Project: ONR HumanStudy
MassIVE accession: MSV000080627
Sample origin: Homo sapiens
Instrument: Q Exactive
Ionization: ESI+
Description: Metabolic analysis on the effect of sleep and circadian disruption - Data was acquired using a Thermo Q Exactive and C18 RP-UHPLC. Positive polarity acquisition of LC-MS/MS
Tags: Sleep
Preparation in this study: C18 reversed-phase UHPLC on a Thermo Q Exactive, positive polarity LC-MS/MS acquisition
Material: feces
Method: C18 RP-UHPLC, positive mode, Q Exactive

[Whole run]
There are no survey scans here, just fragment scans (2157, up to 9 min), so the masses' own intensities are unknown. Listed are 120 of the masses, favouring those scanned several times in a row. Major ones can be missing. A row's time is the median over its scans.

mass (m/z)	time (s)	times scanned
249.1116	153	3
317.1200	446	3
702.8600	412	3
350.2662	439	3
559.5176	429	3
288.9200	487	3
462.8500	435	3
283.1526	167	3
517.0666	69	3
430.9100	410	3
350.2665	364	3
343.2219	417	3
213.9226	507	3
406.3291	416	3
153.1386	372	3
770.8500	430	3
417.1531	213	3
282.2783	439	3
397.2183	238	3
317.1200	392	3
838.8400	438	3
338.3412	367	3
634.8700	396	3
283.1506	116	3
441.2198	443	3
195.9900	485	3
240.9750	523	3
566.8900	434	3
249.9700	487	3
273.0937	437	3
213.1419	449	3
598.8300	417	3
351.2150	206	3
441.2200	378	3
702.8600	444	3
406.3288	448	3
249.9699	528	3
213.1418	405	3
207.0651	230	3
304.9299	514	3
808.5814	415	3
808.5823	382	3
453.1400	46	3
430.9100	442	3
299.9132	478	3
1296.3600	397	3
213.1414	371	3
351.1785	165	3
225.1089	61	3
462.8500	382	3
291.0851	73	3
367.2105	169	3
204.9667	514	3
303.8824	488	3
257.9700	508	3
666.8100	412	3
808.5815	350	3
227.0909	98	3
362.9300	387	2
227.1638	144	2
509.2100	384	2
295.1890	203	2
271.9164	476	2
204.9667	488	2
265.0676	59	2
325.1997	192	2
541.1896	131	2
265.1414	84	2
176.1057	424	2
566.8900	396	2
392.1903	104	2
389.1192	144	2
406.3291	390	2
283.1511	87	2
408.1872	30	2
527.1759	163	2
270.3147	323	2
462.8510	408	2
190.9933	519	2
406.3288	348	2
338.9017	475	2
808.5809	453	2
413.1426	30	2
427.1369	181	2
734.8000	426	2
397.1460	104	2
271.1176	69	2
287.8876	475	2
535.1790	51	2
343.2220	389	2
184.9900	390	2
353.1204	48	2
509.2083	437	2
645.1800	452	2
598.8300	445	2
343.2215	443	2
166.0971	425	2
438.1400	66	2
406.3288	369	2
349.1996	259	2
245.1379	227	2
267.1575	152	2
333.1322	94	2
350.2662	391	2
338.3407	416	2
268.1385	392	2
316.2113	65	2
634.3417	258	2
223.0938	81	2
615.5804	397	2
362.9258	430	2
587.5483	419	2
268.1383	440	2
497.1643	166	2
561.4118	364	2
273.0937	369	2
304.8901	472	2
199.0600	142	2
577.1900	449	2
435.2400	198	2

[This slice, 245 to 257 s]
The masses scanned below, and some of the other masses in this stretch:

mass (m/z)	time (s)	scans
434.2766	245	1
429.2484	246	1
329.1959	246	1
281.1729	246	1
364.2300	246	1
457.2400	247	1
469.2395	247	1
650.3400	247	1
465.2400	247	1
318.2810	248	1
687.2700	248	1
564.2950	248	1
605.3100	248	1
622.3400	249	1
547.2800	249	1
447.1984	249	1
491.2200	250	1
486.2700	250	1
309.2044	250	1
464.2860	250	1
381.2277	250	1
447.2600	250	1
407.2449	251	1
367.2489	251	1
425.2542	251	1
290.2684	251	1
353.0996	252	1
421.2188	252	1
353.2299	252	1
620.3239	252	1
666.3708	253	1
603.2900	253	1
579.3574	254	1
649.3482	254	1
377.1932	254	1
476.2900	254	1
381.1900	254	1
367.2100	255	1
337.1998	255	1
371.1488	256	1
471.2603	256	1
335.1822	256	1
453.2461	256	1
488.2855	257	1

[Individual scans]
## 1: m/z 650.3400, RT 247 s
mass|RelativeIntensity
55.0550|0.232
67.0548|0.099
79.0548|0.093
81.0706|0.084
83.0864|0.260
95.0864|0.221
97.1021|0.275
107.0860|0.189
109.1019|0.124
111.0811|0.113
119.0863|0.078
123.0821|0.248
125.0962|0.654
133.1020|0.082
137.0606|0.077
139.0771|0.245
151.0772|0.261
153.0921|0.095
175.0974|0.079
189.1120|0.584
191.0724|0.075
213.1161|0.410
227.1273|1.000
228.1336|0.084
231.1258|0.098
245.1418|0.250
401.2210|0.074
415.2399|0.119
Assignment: By mass alone: 133.1020 C10H13+, 119.0863 C9H11+, 109.1019 C8H13+, 107.0860 C8H11+, 97.1021 C7H13+, 95.0864 C7H11+, 83.0864 C6H11+, 81.0706 C6H9+, 79.0548 C6H7+, 67.0548 C5H7+, 55.0550 C4H7+. No formula scored well. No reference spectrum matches.

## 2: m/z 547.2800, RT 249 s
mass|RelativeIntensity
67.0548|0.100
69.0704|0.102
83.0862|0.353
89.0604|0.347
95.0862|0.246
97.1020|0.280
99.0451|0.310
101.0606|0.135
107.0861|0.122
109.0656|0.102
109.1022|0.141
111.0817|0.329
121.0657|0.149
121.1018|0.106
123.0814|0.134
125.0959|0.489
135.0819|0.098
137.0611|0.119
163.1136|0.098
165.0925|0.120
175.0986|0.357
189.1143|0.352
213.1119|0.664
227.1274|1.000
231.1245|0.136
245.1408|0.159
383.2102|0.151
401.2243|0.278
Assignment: Mass differences fit C6H10O4 to 401.2243. By mass alone: 123.0814 C8H11O+, 121.1018 C9H13+, 121.0657 C8H9O+, 111.0817 C7H11O+, 109.1022 C8H13+, 109.0656 C7H9O+, 107.0861 C8H11+, 101.0606 C5H9O2+, 99.0451 C5H7O2+, 97.1020 C7H13+, 95.0862 C7H11+, 89.0604 C4H9O2+, 83.0862 C6H11+, 69.0704 C5H9+, 67.0548 C5H7+. Possible markers: 89.0604 (polyethylene glycol unit). No formula scored well. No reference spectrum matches.

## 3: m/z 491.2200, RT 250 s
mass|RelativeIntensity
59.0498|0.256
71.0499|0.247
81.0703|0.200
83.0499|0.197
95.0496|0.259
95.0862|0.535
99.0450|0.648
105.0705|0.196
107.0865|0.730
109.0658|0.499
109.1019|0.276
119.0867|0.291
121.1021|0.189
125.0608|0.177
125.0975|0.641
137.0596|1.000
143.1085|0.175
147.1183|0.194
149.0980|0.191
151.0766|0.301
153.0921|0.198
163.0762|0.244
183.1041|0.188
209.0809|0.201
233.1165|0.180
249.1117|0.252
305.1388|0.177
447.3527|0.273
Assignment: By mass alone: 125.0608 C7H9O2+, 121.1021 C9H13+, 109.1019 C8H13+, 109.0658 C7H9O+, 107.0865 C8H11+, 105.0705 C8H9+, 99.0450 C5H7O2+, 95.0862 C7H11+, 81.0703 C6H9+, 59.0498 C3H7O+. Candidate ion formulas, none certain: C33H31O4+, score 0.13. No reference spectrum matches.

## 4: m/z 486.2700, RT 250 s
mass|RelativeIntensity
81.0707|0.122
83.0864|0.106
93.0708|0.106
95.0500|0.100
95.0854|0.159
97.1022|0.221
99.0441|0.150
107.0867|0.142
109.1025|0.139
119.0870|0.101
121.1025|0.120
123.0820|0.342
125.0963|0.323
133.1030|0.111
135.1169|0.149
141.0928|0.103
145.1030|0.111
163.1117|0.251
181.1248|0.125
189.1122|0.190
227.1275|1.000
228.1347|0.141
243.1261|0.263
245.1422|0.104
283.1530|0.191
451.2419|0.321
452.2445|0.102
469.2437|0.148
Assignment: Tentative composition C24H40NO9+.
Peak assignments: m/z 469.2437 C24H37O9+ (loss of NH3); m/z 283.1530 C15H23O5+; m/z 227.1275 C12H19O4+; m/z 189.1122 C9H17O4+; m/z 163.1117 C11H15O+; m/z 135.1169 C10H15+; m/z 125.0963 C8H13O+; m/z 121.1025 C9H13+; m/z 109.1025 C8H13+; m/z 107.0867 C8H11+; m/z 99.0441 C5H7O2+; m/z 97.1022 C7H13+; m/z 95.0854 C7H11+; m/z 95.0500 C6H7O+; m/z 93.0708 C7H9+; m/z 83.0864 C6H11+; m/z 81.0707 C6H9+

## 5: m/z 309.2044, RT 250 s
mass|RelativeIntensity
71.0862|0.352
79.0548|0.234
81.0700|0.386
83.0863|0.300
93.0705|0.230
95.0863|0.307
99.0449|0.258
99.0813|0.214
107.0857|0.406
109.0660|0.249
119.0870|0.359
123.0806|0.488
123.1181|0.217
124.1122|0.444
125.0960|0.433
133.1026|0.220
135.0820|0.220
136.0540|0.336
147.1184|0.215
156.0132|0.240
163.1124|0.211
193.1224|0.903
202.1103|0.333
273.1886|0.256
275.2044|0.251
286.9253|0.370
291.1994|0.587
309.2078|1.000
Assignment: Tentative composition C18H29O4+.
Peak assignments: m/z 309.2078 precursor; m/z 193.1224 C12H17O2+; m/z 163.1124 C11H15O+; m/z 133.1026 C10H13+; m/z 125.0960 C8H13O+; m/z 123.1181 C9H15+; m/z 123.0806 C8H11O+; m/z 109.0660 C7H9O+; m/z 107.0857 C8H11+; m/z 99.0813 C6H11O+; m/z 99.0449 C5H7O2+; m/z 95.0863 C7H11+; m/z 93.0705 C7H9+; m/z 83.0863 C6H11+; m/z 81.0700 C6H9+; m/z 79.0548 C6H7+; m/z 71.0862 C5H11+

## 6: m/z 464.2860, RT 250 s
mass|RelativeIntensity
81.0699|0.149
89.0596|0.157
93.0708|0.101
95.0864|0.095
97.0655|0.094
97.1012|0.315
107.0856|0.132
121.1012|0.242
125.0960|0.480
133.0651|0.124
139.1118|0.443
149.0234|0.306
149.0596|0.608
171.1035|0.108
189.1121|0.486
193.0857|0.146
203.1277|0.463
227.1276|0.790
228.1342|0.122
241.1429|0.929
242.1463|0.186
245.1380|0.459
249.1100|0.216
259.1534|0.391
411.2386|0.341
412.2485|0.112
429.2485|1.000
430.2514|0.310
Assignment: Tentative composition C22H42NO9+.
Peak assignments: m/z 429.2485 C22H37O8+ (loss of H2O + NH3); m/z 411.2386 C22H35O7+ (loss of 2 H2O + NH3); m/z 259.1534 C13H23O5+; m/z 249.1100 C14H17O4+; m/z 245.1380 C12H21O5+; m/z 241.1429 C13H21O4+; m/z 227.1276 C12H19O4+; m/z 203.1277 C10H19O4+; m/z 193.0857 C11H13O3+; m/z 189.1121 C9H17O4+; m/z 149.0596 C9H9O2+; m/z 149.0234 C8H5O3+; m/z 139.1118 C9H15O+; m/z 133.0651 C9H9O+; m/z 125.0960 C8H13O+; m/z 121.1012 C9H13+; m/z 107.0856 C8H11+; m/z 97.1012 C7H13+; m/z 97.0655 C6H9O+; m/z 95.0864 C7H11+; m/z 93.0708 C7H9+; m/z 89.0596 C4H9O2+; m/z 81.0699 C6H9+

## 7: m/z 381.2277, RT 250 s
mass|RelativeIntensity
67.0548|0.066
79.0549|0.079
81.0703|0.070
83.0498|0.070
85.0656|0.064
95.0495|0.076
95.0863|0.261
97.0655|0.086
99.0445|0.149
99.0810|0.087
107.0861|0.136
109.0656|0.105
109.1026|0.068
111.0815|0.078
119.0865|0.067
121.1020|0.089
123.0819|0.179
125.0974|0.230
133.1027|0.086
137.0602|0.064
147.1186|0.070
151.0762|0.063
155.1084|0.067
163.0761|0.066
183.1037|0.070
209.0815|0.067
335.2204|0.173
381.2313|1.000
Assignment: Mass differences fit CH2O2 to 335.2204. By mass alone: 125.0974 C8H13O+, 121.1020 C9H13+, 119.0865 C9H11+, 111.0815 C7H11O+, 107.0861 C8H11+, 95.0863 C7H11+, 85.0656 C5H9O+, 81.0703 C6H9+, 79.0549 C6H7+, 67.0548 C5H7+. No formula scored well. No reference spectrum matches.

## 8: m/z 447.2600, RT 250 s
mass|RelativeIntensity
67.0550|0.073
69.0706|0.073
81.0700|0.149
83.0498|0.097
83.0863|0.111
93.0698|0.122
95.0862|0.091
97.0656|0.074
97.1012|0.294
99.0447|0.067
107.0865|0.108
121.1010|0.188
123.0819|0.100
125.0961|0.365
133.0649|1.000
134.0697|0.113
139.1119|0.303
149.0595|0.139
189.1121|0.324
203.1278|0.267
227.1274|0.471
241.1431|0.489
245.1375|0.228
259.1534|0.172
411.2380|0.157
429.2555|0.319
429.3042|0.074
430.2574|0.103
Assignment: Tentative composition C22H39O9+.
Peak assignments: m/z 411.2380 C22H35O7+ (loss of 2 H2O); m/z 259.1534 C13H23O5+; m/z 245.1375 C12H21O5+; m/z 241.1431 C13H21O4+; m/z 227.1274 C12H19O4+; m/z 203.1278 C10H19O4+; m/z 189.1121 C9H17O4+; m/z 149.0595 C9H9O2+; m/z 139.1119 C9H15O+; m/z 133.0649 C9H9O+; m/z 125.0961 C8H13O+; m/z 121.1010 C9H13+; m/z 107.0865 C8H11+; m/z 99.0447 C5H7O2+; m/z 97.1012 C7H13+; m/z 97.0656 C6H9O+; m/z 95.0862 C7H11+; m/z 93.0698 C7H9+; m/z 83.0863 C6H11+; m/z 83.0498 C5H7O+; m/z 81.0700 C6H9+; m/z 69.0706 C5H9+; m/z 67.0550 C5H7+

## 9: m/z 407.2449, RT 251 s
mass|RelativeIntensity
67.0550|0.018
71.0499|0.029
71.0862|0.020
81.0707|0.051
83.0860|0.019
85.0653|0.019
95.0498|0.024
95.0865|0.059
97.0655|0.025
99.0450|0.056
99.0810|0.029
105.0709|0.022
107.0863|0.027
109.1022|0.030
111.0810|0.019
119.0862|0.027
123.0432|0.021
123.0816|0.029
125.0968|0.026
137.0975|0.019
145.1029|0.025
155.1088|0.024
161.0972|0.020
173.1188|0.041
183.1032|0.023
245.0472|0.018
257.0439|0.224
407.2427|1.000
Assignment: By mass alone: 123.0816 C8H11O+, 119.0862 C9H11+, 109.1022 C8H13+, 107.0863 C8H11+, 105.0709 C8H9+, 99.0450 C5H7O2+, 95.0865 C7H11+, 83.0860 C6H11+, 81.0707 C6H9+, 71.0862 C5H11+, 67.0550 C5H7+. No formula scored well. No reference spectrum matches.

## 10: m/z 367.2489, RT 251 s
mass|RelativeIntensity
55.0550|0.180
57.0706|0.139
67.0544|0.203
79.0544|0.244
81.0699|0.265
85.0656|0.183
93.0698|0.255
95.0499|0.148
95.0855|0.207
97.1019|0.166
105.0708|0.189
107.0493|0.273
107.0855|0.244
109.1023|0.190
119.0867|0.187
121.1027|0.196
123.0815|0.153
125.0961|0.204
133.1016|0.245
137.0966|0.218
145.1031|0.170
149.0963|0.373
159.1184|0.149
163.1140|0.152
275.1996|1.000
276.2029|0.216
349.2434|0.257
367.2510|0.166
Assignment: A weak lead: MG 18:4;O, C21H34O5, [M+H]+.
Peak assignments: m/z 367.2510 precursor; m/z 275.1996 C18H27O2+ (loss of C3H8O3); m/z 149.0963 C10H13O+; m/z 137.0966 C9H13O+; m/z 133.1016 C10H13+; m/z 125.0961 C8H13O+; m/z 123.0815 C8H11O+; m/z 119.0867 C9H11+; m/z 109.1023 C8H13+; m/z 107.0855 C8H11+; m/z 107.0493 C7H7O+; m/z 105.0708 C8H9+; m/z 97.1019 C7H13+; m/z 95.0855 C7H11+; m/z 95.0499 C6H7O+; m/z 93.0698 C7H9+; m/z 85.0656 C5H9O+; m/z 81.0699 C6H9+; m/z 79.0544 C6H7+; m/z 67.0544 C5H7+; m/z 57.0706 C4H9+; m/z 55.0550 C4H7+

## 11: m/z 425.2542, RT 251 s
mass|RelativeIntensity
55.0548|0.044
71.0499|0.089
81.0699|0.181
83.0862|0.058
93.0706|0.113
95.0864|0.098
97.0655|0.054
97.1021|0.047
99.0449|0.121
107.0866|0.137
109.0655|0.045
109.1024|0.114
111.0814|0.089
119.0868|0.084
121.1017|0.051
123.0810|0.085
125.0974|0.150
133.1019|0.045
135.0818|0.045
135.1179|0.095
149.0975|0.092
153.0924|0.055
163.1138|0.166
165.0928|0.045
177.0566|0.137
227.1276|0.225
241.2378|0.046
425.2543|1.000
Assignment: C23H37O7+; most likely C23H36O7 as [M+H]+. No structure assigned.
Peak assignments: m/z 425.2543 precursor; m/z 227.1276 C12H19O4+; m/z 149.0975 C10H13O+; m/z 135.1179 C10H15+; m/z 135.0818 C9H11O+; m/z 133.1019 C10H13+; m/z 125.0974 C8H13O+; m/z 123.0810 C8H11O+; m/z 121.1017 C9H13+; m/z 119.0868 C9H11+; m/z 111.0814 C7H11O+; m/z 109.1024 C8H13+; m/z 109.0655 C7H9O+; m/z 107.0866 C8H11+; m/z 99.0449 C5H7O2+; m/z 97.1021 C7H13+; m/z 97.0655 C6H9O+; m/z 95.0864 C7H11+; m/z 93.0706 C7H9+; m/z 83.0862 C6H11+; m/z 81.0699 C6H9+; m/z 71.0499 C4H7O+; m/z 55.0548 C4H7+

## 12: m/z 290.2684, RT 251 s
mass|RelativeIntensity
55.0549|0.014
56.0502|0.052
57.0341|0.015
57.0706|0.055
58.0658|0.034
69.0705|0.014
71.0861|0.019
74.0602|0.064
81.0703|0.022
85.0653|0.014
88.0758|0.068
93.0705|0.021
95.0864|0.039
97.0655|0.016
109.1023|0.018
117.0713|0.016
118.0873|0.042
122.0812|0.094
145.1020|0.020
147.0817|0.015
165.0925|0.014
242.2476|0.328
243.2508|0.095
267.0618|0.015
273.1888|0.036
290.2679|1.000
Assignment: Tentative composition C16H36NO3+.
Peak assignments: m/z 290.2679 precursor; m/z 242.2476 C15H32NO+ (loss of CH4O2); m/z 122.0812 C4H12NO3+; m/z 118.0873 C5H12NO2+; m/z 109.1023 C8H13+; m/z 97.0655 C6H9O+; m/z 95.0864 C7H11+; m/z 93.0705 C7H9+; m/z 88.0758 C4H10NO+; m/z 85.0653 C5H9O+; m/z 81.0703 C6H9+; m/z 74.0602 C3H8NO+; m/z 71.0861 C5H11+; m/z 69.0705 C5H9+; m/z 58.0658 C3H8N+; m/z 57.0706 C4H9+; m/z 57.0341 C3H5O+; m/z 56.0502 C3H6N+; m/z 55.0549 C4H7+
Structure candidates for C16H32O3 [M+NH4]+, most likely first: 16-hydroxypalmitic acid, O=C(O)CCCCCCCCCCCCCCCO, p=7%; hydroxyhexadecanoate, CCCCCCCCCCCCCCC(O)C(=O)O, p=4%; not listed, p=89%

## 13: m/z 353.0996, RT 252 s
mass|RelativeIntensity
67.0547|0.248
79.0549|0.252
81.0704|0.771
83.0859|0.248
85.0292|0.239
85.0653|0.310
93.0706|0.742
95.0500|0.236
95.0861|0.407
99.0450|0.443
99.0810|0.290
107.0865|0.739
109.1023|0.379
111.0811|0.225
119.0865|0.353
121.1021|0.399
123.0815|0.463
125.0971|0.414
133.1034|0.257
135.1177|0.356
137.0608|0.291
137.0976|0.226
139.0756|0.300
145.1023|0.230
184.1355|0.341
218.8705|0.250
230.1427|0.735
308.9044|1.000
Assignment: By mass alone: 135.1177 C10H15+, 125.0971 C8H13O+, 123.0815 C8H11O+, 121.1021 C9H13+, 119.0865 C9H11+, 109.1023 C8H13+, 107.0865 C8H11+, 99.0450 C5H7O2+, 95.0861 C7H11+, 95.0500 C6H7O+, 93.0706 C7H9+, 85.0292 C4H5O2+, 83.0859 C6H11+, 81.0704 C6H9+, 79.0549 C6H7+, 67.0547 C5H7+. No formula scored well. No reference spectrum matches.

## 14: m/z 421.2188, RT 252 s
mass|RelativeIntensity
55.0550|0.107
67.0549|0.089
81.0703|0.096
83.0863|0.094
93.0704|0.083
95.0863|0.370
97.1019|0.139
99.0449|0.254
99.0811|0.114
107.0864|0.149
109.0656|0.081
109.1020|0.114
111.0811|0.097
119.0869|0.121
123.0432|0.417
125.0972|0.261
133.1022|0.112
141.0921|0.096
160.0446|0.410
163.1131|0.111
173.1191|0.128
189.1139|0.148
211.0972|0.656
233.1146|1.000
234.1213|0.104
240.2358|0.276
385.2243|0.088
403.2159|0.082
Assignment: By mass alone: 141.0921 C8H13O2+, 133.1022 C10H13+, 125.0972 C8H13O+, 109.1020 C8H13+, 109.0656 C7H9O+, 107.0864 C8H11+, 99.0449 C5H7O2+, 97.1019 C7H13+, 95.0863 C7H11+, 93.0704 C7H9+, 83.0863 C6H11+, 81.0703 C6H9+, 67.0549 C5H7+, 55.0550 C4H7+. No formula scored well. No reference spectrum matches.

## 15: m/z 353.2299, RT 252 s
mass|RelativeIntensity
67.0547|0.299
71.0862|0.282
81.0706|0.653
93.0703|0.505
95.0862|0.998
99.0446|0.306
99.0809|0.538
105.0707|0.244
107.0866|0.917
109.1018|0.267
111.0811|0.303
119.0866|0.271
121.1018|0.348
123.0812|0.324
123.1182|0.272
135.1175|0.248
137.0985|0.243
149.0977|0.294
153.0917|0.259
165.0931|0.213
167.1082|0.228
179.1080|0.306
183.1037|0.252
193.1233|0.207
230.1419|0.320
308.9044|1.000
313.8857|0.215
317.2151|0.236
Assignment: By mass alone: 135.1175 C10H15+, 123.1182 C9H15+, 121.1018 C9H13+, 119.0866 C9H11+, 109.1018 C8H13+, 107.0866 C8H11+, 105.0707 C8H9+, 95.0862 C7H11+, 93.0703 C7H9+, 81.0706 C6H9+, 71.0862 C5H11+, 67.0547 C5H7+. No formula scored well. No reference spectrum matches.

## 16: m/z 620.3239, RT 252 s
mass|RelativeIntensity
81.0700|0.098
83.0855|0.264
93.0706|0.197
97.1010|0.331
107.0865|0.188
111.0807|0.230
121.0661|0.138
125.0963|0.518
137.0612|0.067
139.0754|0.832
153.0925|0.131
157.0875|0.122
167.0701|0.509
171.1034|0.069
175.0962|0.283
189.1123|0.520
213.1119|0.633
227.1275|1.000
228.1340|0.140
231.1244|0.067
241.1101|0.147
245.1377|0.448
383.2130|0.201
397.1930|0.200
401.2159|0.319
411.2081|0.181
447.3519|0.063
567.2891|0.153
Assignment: By mass alone: 107.0865 C8H11+, 97.1010 C7H13+, 93.0706 C7H9+, 83.0855 C6H11+, 81.0700 C6H9+. Candidate ion formulas, none certain: C29H50NO13+, score 0.11. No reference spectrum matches.

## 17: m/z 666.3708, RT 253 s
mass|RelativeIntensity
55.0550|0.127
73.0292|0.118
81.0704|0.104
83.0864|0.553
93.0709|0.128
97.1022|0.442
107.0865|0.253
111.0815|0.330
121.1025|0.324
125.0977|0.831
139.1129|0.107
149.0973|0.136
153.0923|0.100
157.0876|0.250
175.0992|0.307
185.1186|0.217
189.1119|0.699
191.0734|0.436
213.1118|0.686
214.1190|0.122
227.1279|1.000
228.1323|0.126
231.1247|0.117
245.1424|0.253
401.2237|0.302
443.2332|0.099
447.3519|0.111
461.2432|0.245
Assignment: Tentative composition C31H56NO14+.
Peak assignments: m/z 227.1279 C12H19O4+; m/z 213.1118 C11H17O4+; m/z 189.1119 C9H17O4+; m/z 185.1186 C10H17O3+; m/z 153.0923 C9H13O2+; m/z 149.0973 C10H13O+; m/z 139.1129 C9H15O+; m/z 121.1025 C9H13+; m/z 111.0815 C7H11O+; m/z 107.0865 C8H11+; m/z 97.1022 C7H13+; m/z 93.0709 C7H9+; m/z 83.0864 C6H11+; m/z 81.0704 C6H9+; m/z 73.0292 C3H5O2+; m/z 55.0550 C4H7+

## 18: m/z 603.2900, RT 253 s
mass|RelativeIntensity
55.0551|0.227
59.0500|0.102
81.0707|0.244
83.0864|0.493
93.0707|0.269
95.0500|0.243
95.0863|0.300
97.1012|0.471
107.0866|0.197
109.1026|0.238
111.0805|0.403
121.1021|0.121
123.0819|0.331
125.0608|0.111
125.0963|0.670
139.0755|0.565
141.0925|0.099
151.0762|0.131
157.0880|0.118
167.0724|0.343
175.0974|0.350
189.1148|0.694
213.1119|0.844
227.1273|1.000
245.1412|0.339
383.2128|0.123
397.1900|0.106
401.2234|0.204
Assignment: By mass alone: 125.0608 C7H9O2+, 121.1021 C9H13+, 107.0866 C8H11+, 97.1012 C7H13+, 95.0863 C7H11+, 95.0500 C6H7O+, 93.0707 C7H9+, 83.0864 C6H11+, 81.0707 C6H9+, 59.0500 C3H7O+, 55.0551 C4H7+. No formula scored well. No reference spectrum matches.

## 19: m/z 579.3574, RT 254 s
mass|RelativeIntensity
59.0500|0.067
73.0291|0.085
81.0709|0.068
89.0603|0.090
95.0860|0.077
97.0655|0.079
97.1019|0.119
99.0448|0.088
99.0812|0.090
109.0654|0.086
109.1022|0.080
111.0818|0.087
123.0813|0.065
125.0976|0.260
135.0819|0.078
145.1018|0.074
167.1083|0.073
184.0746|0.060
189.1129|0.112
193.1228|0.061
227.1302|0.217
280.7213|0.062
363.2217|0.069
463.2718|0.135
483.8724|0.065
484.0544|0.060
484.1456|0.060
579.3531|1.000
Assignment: By mass alone: 145.1018 C11H13+, 123.0813 C8H11O+, 111.0818 C7H11O+, 109.1022 C8H13+, 97.1019 C7H13+, 95.0860 C7H11+, 89.0603 C4H9O2+, 81.0709 C6H9+, 73.0291 C3H5O2+, 59.0500 C3H7O+. Possible markers: 89.0603 (polyethylene glycol unit). No formula scored well. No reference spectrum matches.

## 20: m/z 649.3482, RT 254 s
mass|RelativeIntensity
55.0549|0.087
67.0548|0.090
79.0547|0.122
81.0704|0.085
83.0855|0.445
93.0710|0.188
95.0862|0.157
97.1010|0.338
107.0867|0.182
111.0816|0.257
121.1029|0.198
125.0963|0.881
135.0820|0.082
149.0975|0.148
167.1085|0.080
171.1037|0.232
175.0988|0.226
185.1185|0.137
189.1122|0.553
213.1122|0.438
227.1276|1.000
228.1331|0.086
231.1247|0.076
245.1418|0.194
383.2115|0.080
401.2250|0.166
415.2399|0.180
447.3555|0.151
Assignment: Tentative composition C31H53O14+. This ion alone may not settle the call.
Peak assignments: m/z 231.1247 C11H19O5+; m/z 227.1276 C12H19O4+; m/z 213.1122 C11H17O4+; m/z 189.1122 C9H17O4+; m/z 185.1185 C10H17O3+; m/z 125.0963 C8H13O+; m/z 111.0816 C7H11O+; m/z 107.0867 C8H11+; m/z 97.1010 C7H13+; m/z 95.0862 C7H11+; m/z 93.0710 C7H9+; m/z 83.0855 C6H11+; m/z 81.0704 C6H9+; m/z 79.0547 C6H7+; m/z 67.0548 C5H7+; m/z 55.0549 C4H7+

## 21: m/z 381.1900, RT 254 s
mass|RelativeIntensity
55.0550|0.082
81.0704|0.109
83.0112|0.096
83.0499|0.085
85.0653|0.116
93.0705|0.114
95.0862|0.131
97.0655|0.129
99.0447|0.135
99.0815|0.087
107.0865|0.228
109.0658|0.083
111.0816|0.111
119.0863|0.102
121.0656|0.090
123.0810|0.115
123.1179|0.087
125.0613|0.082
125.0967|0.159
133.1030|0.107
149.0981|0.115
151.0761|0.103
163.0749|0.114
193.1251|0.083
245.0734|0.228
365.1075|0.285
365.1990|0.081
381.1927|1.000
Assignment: Tentative composition C20H29O7+.
Peak assignments: m/z 381.1927 precursor; m/z 163.0749 C10H11O2+; m/z 151.0761 C9H11O2+; m/z 125.0967 C8H13O+; m/z 123.1179 C9H15+; m/z 123.0810 C8H11O+; m/z 121.0656 C8H9O+; m/z 119.0863 C9H11+; m/z 111.0816 C7H11O+; m/z 109.0658 C7H9O+; m/z 107.0865 C8H11+; m/z 99.0815 C6H11O+; m/z 99.0447 C5H7O2+; m/z 97.0655 C6H9O+; m/z 95.0862 C7H11+; m/z 93.0705 C7H9+; m/z 85.0653 C5H9O+; m/z 83.0499 C5H7O+; m/z 81.0704 C6H9+; m/z 55.0550 C4H7+

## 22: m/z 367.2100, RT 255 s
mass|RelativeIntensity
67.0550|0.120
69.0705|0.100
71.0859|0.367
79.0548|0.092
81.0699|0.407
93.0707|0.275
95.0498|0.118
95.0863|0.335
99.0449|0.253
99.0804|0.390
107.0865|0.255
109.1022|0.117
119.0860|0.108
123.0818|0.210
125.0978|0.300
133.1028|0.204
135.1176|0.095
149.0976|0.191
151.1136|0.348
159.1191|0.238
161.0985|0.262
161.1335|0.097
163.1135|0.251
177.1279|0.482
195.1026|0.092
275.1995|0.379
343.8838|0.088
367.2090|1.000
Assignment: Tentative composition C20H31O6+. This ion alone may not settle the call.
Peak assignments: m/z 367.2090 precursor; m/z 275.1995 C18H27O2+ (loss of C2H4O4); m/z 195.1026 C11H15O3+; m/z 177.1279 C12H17O+; m/z 161.1335 C12H17+; m/z 135.1176 C10H15+; m/z 123.0818 C8H11O+; m/z 119.0860 C9H11+; m/z 109.1022 C8H13+; m/z 107.0865 C8H11+; m/z 99.0804 C6H11O+; m/z 99.0449 C5H7O2+; m/z 95.0863 C7H11+; m/z 95.0498 C6H7O+; m/z 93.0707 C7H9+; m/z 81.0699 C6H9+; m/z 79.0548 C6H7+; m/z 71.0859 C5H11+; m/z 69.0705 C5H9+; m/z 67.0550 C5H7+

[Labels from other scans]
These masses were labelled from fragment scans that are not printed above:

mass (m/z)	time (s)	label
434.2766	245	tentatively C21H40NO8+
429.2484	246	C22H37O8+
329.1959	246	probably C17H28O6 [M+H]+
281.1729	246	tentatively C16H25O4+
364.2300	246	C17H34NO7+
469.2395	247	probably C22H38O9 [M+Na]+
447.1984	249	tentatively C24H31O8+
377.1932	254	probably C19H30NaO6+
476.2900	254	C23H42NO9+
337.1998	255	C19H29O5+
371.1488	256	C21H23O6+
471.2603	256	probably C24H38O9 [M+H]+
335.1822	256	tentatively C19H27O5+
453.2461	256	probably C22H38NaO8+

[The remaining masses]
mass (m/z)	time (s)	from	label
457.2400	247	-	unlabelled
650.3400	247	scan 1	unlabelled
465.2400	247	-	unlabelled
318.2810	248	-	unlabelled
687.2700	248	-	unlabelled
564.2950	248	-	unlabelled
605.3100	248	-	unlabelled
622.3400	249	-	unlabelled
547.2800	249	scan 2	unlabelled
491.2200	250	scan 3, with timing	probably [M+2Na-H]+ of the molecule that gives 469.2395 (C22H38O9)
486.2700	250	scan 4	tentatively C24H40NO9+
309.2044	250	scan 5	tentatively C18H29O4+
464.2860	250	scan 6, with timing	probably [M+NH4]+ of the molecule that gives 469.2395 (C22H38O9)
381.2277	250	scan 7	unlabelled
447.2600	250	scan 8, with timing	probably [M+H]+ of the molecule that gives 469.2395 (C22H38O9)
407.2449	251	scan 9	unlabelled
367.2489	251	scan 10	tentatively MG 18:4;O, C21H34O5 [M+H]+
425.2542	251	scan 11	probably C23H36O7 [M+H]+
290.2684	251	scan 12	tentatively C16H36NO3+
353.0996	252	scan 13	unlabelled
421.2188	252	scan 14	unlabelled
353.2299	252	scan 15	unlabelled
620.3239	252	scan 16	unlabelled
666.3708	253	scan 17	tentatively C31H56NO14+
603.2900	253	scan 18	unlabelled
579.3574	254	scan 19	unlabelled
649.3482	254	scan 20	tentatively C31H53O14+
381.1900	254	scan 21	tentatively C20H29O7+
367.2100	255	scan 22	tentatively C20H31O6+
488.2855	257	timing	probably [M+NH4]+ of the molecule that gives 471.2603 (C24H38O9)

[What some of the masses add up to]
- At 247 s, 4 masses probably come from one molecule, C22H38O9: 469.2395 [M+Na]+, 447.2600 [M+H]+, 464.2860 [M+NH4]+ and 491.2200 [M+2Na-H]+.
- At 256 s, 2 masses probably come from one molecule, C24H38O9: 471.2603 [M+H]+ and 488.2855 [M+NH4]+.